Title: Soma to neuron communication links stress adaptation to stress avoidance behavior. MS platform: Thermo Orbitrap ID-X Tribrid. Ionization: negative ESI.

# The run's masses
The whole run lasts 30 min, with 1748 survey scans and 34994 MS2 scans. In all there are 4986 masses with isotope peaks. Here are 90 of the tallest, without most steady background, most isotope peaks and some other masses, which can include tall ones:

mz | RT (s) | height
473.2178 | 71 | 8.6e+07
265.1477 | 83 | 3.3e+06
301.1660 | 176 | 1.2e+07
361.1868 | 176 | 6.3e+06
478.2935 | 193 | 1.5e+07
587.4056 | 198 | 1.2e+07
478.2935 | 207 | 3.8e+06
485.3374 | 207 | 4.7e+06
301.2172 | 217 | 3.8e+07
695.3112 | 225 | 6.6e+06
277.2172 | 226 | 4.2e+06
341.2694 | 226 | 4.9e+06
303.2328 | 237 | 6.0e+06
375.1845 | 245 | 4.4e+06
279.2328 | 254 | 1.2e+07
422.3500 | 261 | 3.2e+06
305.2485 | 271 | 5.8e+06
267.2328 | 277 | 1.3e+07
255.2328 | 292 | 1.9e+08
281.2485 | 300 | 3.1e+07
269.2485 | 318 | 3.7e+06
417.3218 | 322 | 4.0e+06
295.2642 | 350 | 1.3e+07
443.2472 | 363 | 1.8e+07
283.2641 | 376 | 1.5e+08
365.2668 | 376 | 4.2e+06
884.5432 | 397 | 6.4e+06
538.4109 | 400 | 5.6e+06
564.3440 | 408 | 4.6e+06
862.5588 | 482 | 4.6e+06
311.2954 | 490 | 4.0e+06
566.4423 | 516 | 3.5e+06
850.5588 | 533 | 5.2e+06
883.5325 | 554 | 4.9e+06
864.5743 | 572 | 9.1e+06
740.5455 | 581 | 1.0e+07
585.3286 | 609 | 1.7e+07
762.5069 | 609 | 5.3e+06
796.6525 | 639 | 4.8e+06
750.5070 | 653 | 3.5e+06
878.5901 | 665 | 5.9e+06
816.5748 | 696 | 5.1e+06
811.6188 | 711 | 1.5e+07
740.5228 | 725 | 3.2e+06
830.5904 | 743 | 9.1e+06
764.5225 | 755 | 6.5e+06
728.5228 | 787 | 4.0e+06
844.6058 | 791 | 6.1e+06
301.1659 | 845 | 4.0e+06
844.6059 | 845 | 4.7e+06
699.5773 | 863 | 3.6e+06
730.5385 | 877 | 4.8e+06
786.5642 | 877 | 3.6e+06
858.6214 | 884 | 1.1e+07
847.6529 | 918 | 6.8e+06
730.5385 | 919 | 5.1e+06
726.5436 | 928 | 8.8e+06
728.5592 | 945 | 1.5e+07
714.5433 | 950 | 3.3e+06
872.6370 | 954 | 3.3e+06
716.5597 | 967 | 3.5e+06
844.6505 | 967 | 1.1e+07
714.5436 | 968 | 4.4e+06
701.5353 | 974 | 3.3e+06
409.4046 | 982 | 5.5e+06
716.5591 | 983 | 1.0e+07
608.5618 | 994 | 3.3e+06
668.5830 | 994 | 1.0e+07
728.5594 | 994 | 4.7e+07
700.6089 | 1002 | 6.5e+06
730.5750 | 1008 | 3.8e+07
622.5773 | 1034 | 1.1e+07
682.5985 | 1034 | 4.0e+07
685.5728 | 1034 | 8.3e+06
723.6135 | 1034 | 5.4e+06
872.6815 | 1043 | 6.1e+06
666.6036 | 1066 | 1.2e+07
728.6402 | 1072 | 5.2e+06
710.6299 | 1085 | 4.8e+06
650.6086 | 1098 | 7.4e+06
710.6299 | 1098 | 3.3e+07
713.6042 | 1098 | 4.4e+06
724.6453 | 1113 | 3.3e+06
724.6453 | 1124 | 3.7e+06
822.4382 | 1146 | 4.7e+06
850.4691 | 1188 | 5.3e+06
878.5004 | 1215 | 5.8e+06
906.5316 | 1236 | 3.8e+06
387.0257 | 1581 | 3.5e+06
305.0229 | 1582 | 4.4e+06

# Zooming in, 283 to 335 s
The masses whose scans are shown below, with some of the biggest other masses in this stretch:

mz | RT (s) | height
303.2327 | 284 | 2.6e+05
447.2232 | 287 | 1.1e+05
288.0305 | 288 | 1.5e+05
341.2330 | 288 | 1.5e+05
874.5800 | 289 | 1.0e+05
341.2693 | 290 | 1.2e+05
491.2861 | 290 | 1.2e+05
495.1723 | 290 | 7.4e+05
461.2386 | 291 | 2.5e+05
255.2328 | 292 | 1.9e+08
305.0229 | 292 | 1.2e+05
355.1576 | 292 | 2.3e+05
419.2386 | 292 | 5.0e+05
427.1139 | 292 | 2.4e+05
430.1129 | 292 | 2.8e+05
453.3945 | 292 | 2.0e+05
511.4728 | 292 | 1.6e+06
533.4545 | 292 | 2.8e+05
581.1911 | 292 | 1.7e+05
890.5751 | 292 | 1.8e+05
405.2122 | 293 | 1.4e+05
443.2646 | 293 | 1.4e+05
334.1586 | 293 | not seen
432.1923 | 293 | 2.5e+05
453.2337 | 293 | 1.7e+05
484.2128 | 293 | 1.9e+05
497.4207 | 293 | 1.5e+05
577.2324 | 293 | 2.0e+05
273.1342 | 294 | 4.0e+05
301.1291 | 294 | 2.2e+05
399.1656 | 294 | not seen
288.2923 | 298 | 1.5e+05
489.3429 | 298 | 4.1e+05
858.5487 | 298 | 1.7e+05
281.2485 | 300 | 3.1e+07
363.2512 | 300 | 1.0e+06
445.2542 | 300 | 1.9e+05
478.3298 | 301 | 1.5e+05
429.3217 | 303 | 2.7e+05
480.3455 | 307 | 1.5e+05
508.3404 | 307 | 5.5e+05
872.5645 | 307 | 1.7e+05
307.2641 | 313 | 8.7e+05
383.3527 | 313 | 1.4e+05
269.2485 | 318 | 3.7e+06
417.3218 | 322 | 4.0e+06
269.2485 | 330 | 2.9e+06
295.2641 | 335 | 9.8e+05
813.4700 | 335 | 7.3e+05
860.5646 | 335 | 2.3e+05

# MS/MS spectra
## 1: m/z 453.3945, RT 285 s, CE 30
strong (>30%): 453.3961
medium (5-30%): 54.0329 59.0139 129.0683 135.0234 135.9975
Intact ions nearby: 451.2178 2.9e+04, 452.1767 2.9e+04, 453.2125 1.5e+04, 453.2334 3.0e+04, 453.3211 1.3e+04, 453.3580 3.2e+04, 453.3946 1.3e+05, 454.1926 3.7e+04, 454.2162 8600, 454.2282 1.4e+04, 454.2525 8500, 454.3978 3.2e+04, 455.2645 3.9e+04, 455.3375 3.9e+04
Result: Ion formula C28H53O4-; adduct and structure open. A better scan would help confirm this.

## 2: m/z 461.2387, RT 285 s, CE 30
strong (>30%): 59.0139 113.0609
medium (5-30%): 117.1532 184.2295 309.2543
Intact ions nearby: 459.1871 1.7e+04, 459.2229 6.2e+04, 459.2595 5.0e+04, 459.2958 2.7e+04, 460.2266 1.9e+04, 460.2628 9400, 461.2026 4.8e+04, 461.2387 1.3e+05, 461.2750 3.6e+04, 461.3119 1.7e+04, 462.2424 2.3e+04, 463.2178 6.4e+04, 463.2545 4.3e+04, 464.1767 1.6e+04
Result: Tentative composition C22H37O10-. (p = 0.89).
Peak assignments:
  59.0139 C2H3O2-
  113.0609 C6H9O2-

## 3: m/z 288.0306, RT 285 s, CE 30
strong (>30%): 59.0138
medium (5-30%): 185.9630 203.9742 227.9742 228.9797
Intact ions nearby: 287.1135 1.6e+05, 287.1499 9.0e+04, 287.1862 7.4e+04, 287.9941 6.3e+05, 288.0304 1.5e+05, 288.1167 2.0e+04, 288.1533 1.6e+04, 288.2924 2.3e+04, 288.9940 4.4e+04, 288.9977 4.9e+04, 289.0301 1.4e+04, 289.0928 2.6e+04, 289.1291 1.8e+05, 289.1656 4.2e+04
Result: Formula candidates: C11H12Cl2N3O2-, score 0.78. Top candidate: [M-H]- of C11H13Cl2N3O2. Assuming C11H12Cl2N3O2-: assigned ions: 227.9742 C8H4Cl2N3O-, 203.9742 C6H4Cl2N3O-, 185.9630 C6H2Cl2N3-, 59.0138 C2H3O2-. The spectrum may be mixed.

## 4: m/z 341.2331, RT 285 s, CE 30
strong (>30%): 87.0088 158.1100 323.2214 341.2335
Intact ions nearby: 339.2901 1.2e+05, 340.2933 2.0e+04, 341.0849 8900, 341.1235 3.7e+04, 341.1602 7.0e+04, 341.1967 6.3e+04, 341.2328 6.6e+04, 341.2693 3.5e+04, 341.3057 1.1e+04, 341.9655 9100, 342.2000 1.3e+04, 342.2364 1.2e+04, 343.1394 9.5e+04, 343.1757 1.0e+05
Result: Ion formula C19H33O5-; adduct and structure open. (p = 0.98) The spectrum may be mixed.
Peak assignments:
  87.0088 C3H3O3-
  158.1100 C12H14-•
  341.2335 precursor

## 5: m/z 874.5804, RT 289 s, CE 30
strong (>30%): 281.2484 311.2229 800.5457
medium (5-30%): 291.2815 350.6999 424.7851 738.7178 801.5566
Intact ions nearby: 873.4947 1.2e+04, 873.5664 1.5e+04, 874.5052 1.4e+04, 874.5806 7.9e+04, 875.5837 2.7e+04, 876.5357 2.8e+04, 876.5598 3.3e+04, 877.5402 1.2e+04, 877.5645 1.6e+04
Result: Tentatively the lipid PC 36:3;O2 (C44H82NO10P, [M+CH3COO]-). (p = 0.64).
Peak assignments:
  281.2484 C18H33O2-
  311.2229 C18H31O4-
  800.5457 C43H79NO10P- (loss of C3H6O2)

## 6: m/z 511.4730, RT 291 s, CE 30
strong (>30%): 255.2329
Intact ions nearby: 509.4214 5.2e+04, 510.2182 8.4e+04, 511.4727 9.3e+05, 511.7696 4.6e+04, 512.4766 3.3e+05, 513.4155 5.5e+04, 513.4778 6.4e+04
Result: Ion formula C32H63O4-; adduct and structure open. (p = 0.99).
Peak assignments:
  255.2329 C16H31O2-

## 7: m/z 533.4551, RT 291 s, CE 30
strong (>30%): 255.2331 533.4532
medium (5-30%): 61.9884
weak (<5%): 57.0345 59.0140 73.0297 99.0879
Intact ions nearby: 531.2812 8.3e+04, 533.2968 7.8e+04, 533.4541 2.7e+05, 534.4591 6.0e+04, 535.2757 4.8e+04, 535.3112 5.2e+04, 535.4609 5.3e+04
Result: Ion formula C32H62NaO4-; adduct and structure open. Another ion of the same compound would help confirm this. (p = 0.97).
Peak assignments:
  59.0140 C2H3O2-
  255.2331 C16H31O2-
  533.4532 precursor

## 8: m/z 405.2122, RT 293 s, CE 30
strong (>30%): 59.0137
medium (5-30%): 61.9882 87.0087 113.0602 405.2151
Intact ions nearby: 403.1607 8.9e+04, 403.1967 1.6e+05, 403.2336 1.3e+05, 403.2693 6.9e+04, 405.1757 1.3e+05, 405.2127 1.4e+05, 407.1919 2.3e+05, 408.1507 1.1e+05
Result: Ion formula C19H33O9-; adduct and structure open. Another ion of the same compound would help confirm this. (p = 0.94).
Peak assignments:
  59.0137 C2H3O2-
  87.0087 C3H3O3-
  113.0602 C6H9O2-
  405.2151 precursor

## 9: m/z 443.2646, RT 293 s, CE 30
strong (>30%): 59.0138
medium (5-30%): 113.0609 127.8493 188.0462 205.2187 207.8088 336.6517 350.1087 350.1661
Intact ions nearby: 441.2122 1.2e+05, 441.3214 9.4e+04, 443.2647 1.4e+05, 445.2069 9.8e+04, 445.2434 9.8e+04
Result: Tentative composition C23H39O8-.

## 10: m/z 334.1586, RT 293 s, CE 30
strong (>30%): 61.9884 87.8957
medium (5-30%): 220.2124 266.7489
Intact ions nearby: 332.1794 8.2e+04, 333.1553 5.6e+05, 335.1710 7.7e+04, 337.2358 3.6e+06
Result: Tentative composition C15H25O8-. The selected precursor is its M+1 isotope peak.

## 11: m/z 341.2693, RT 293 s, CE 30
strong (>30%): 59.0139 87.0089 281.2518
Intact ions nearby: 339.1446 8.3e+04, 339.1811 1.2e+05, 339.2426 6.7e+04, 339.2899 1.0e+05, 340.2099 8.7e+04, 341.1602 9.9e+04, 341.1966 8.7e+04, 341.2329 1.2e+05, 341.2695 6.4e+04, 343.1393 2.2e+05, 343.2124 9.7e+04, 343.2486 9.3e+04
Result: Ion formula C20H37O4-; adduct and structure open. (p = 0.99).
Peak assignments:
  59.0139 C2H3O2-
  87.0089 C3H3O3-

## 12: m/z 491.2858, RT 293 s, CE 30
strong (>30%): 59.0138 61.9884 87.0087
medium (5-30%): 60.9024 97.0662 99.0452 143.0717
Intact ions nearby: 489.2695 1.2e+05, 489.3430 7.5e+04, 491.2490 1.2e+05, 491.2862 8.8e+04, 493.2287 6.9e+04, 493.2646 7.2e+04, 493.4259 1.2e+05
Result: No confident match or formula. The spectrum may be mixed.

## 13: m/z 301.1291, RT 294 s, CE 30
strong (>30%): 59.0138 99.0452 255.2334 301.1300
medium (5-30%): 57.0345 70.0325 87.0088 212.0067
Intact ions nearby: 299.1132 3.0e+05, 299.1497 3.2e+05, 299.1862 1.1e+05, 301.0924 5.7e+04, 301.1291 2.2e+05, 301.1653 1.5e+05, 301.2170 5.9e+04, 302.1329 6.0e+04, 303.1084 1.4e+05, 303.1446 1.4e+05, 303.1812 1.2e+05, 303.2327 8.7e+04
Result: Ion formula C14H21O7-; adduct and structure open. (p = 0.99).
Peak assignments:
  57.0345 C3H5O-
  59.0138 C2H3O2-
  87.0088 C3H3O3-
  99.0452 C5H7O2-
  301.1300 precursor

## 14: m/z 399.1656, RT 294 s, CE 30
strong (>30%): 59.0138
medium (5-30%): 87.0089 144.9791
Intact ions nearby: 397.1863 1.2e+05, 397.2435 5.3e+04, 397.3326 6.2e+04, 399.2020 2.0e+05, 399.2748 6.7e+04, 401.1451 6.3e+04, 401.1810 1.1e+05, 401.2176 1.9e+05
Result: Tentative composition C19H27O9-. (p = 0.85).
Peak assignments:
  59.0138 C2H3O2-
  87.0089 C3H3O3-

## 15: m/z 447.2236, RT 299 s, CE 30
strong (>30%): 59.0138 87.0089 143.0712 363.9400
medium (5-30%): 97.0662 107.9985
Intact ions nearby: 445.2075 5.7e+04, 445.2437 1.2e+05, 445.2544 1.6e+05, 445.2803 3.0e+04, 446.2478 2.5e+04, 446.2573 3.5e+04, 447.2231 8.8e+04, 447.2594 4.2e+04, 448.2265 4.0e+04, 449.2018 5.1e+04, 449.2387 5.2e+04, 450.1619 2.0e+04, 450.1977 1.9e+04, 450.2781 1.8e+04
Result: Ion formula C21H35O10-; adduct and structure open. A better scan would help confirm this. (p = 0.92).
Peak assignments:
  59.0138 C2H3O2-
  87.0089 C3H3O3-
  97.0662 C6H9O-
  143.0712 C7H11O3-

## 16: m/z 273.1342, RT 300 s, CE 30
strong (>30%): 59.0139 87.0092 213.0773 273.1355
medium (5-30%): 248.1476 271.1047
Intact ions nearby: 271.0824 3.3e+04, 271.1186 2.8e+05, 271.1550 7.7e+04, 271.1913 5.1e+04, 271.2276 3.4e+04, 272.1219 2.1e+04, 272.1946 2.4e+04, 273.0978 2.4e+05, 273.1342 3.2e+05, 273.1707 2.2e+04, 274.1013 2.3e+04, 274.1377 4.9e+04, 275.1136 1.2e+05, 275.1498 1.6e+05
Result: Tentative composition C13H21O6-. (p = 0.90).
Peak assignments:
  59.0139 C2H3O2-
  87.0092 C3H3O3-
  213.0773 C10H13O5- (loss of C3H8O)
  273.1355 precursor

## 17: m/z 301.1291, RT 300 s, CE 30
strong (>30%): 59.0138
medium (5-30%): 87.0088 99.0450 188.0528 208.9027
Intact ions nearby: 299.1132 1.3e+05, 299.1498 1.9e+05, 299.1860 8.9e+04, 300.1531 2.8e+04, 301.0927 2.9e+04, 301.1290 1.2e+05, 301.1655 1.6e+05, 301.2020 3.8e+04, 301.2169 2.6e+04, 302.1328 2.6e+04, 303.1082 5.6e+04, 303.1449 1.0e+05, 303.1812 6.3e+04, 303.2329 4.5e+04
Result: Tentative composition C14H21O7-. (p = 0.85) The spectrum may be mixed.
Peak assignments:
  59.0138 C2H3O2-
  87.0088 C3H3O3-
  99.0450 C5H7O2-

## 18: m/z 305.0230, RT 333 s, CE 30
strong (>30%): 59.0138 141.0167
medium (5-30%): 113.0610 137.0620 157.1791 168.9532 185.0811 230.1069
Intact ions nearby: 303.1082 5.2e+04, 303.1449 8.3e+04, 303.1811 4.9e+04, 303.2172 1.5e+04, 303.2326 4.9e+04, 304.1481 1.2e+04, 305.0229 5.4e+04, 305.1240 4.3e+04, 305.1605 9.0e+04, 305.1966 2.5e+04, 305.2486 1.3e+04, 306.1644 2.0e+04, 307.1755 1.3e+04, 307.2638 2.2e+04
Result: Likely salt cluster ion: C8H12O8Na3-. (p = 0.97) The spectrum may be mixed.

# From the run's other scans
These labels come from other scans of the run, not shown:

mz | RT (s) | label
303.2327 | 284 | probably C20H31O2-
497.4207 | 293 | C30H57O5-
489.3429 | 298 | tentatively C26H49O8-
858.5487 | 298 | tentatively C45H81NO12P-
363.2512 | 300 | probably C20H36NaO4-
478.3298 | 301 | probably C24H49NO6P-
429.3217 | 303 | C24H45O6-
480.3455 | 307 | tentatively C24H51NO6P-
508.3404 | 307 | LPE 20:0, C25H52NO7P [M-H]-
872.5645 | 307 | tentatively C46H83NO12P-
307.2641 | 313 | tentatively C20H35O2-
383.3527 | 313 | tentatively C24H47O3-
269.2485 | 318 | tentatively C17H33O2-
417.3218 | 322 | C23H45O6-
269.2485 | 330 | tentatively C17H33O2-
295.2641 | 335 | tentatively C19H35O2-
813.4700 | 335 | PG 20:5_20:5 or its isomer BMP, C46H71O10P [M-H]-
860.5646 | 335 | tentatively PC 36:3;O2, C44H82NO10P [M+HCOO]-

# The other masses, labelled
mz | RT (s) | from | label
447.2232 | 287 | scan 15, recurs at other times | probably C21H35O10- (perhaps background, or a peak's tail)
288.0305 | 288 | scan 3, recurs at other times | no label (perhaps background, or a peak's tail)
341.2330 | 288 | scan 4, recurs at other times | C19H33O5- (the spectrum may be mixed) (perhaps background, or a peak's tail)
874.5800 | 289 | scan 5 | tentatively PC 36:3;O2, C44H82NO10P [M+CH3COO]-
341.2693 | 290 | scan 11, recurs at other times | C20H37O4- (perhaps background, or a peak's tail)
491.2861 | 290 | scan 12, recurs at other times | no label (perhaps background, or a peak's tail)
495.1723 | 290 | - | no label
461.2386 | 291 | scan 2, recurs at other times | tentatively C22H37O10- (perhaps background, or a peak's tail)
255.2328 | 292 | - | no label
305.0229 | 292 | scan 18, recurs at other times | probably a salt cluster ion (perhaps background, or a peak's tail)
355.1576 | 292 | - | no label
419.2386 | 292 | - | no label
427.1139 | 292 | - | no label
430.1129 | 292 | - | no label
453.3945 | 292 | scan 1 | probably C28H53O4-
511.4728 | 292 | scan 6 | C32H63O4-
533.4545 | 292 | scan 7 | probably C32H62NaO4-
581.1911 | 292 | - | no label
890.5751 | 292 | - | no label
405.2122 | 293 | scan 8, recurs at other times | probably C19H33O9- (perhaps background, or a peak's tail)
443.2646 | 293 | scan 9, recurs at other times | tentatively C23H39O8- (perhaps background, or a peak's tail)
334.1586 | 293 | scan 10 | perhaps an isotope peak of C15H25O8- (not in the survey scan, so doubtful)
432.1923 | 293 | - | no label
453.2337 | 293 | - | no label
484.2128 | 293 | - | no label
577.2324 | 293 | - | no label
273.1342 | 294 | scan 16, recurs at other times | tentatively C13H21O6- (perhaps background, or a peak's tail)
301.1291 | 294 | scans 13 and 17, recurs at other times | C14H21O7- (perhaps background, or a peak's tail)
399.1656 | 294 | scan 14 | tentatively C19H27O9- (not in the survey scan, so doubtful)
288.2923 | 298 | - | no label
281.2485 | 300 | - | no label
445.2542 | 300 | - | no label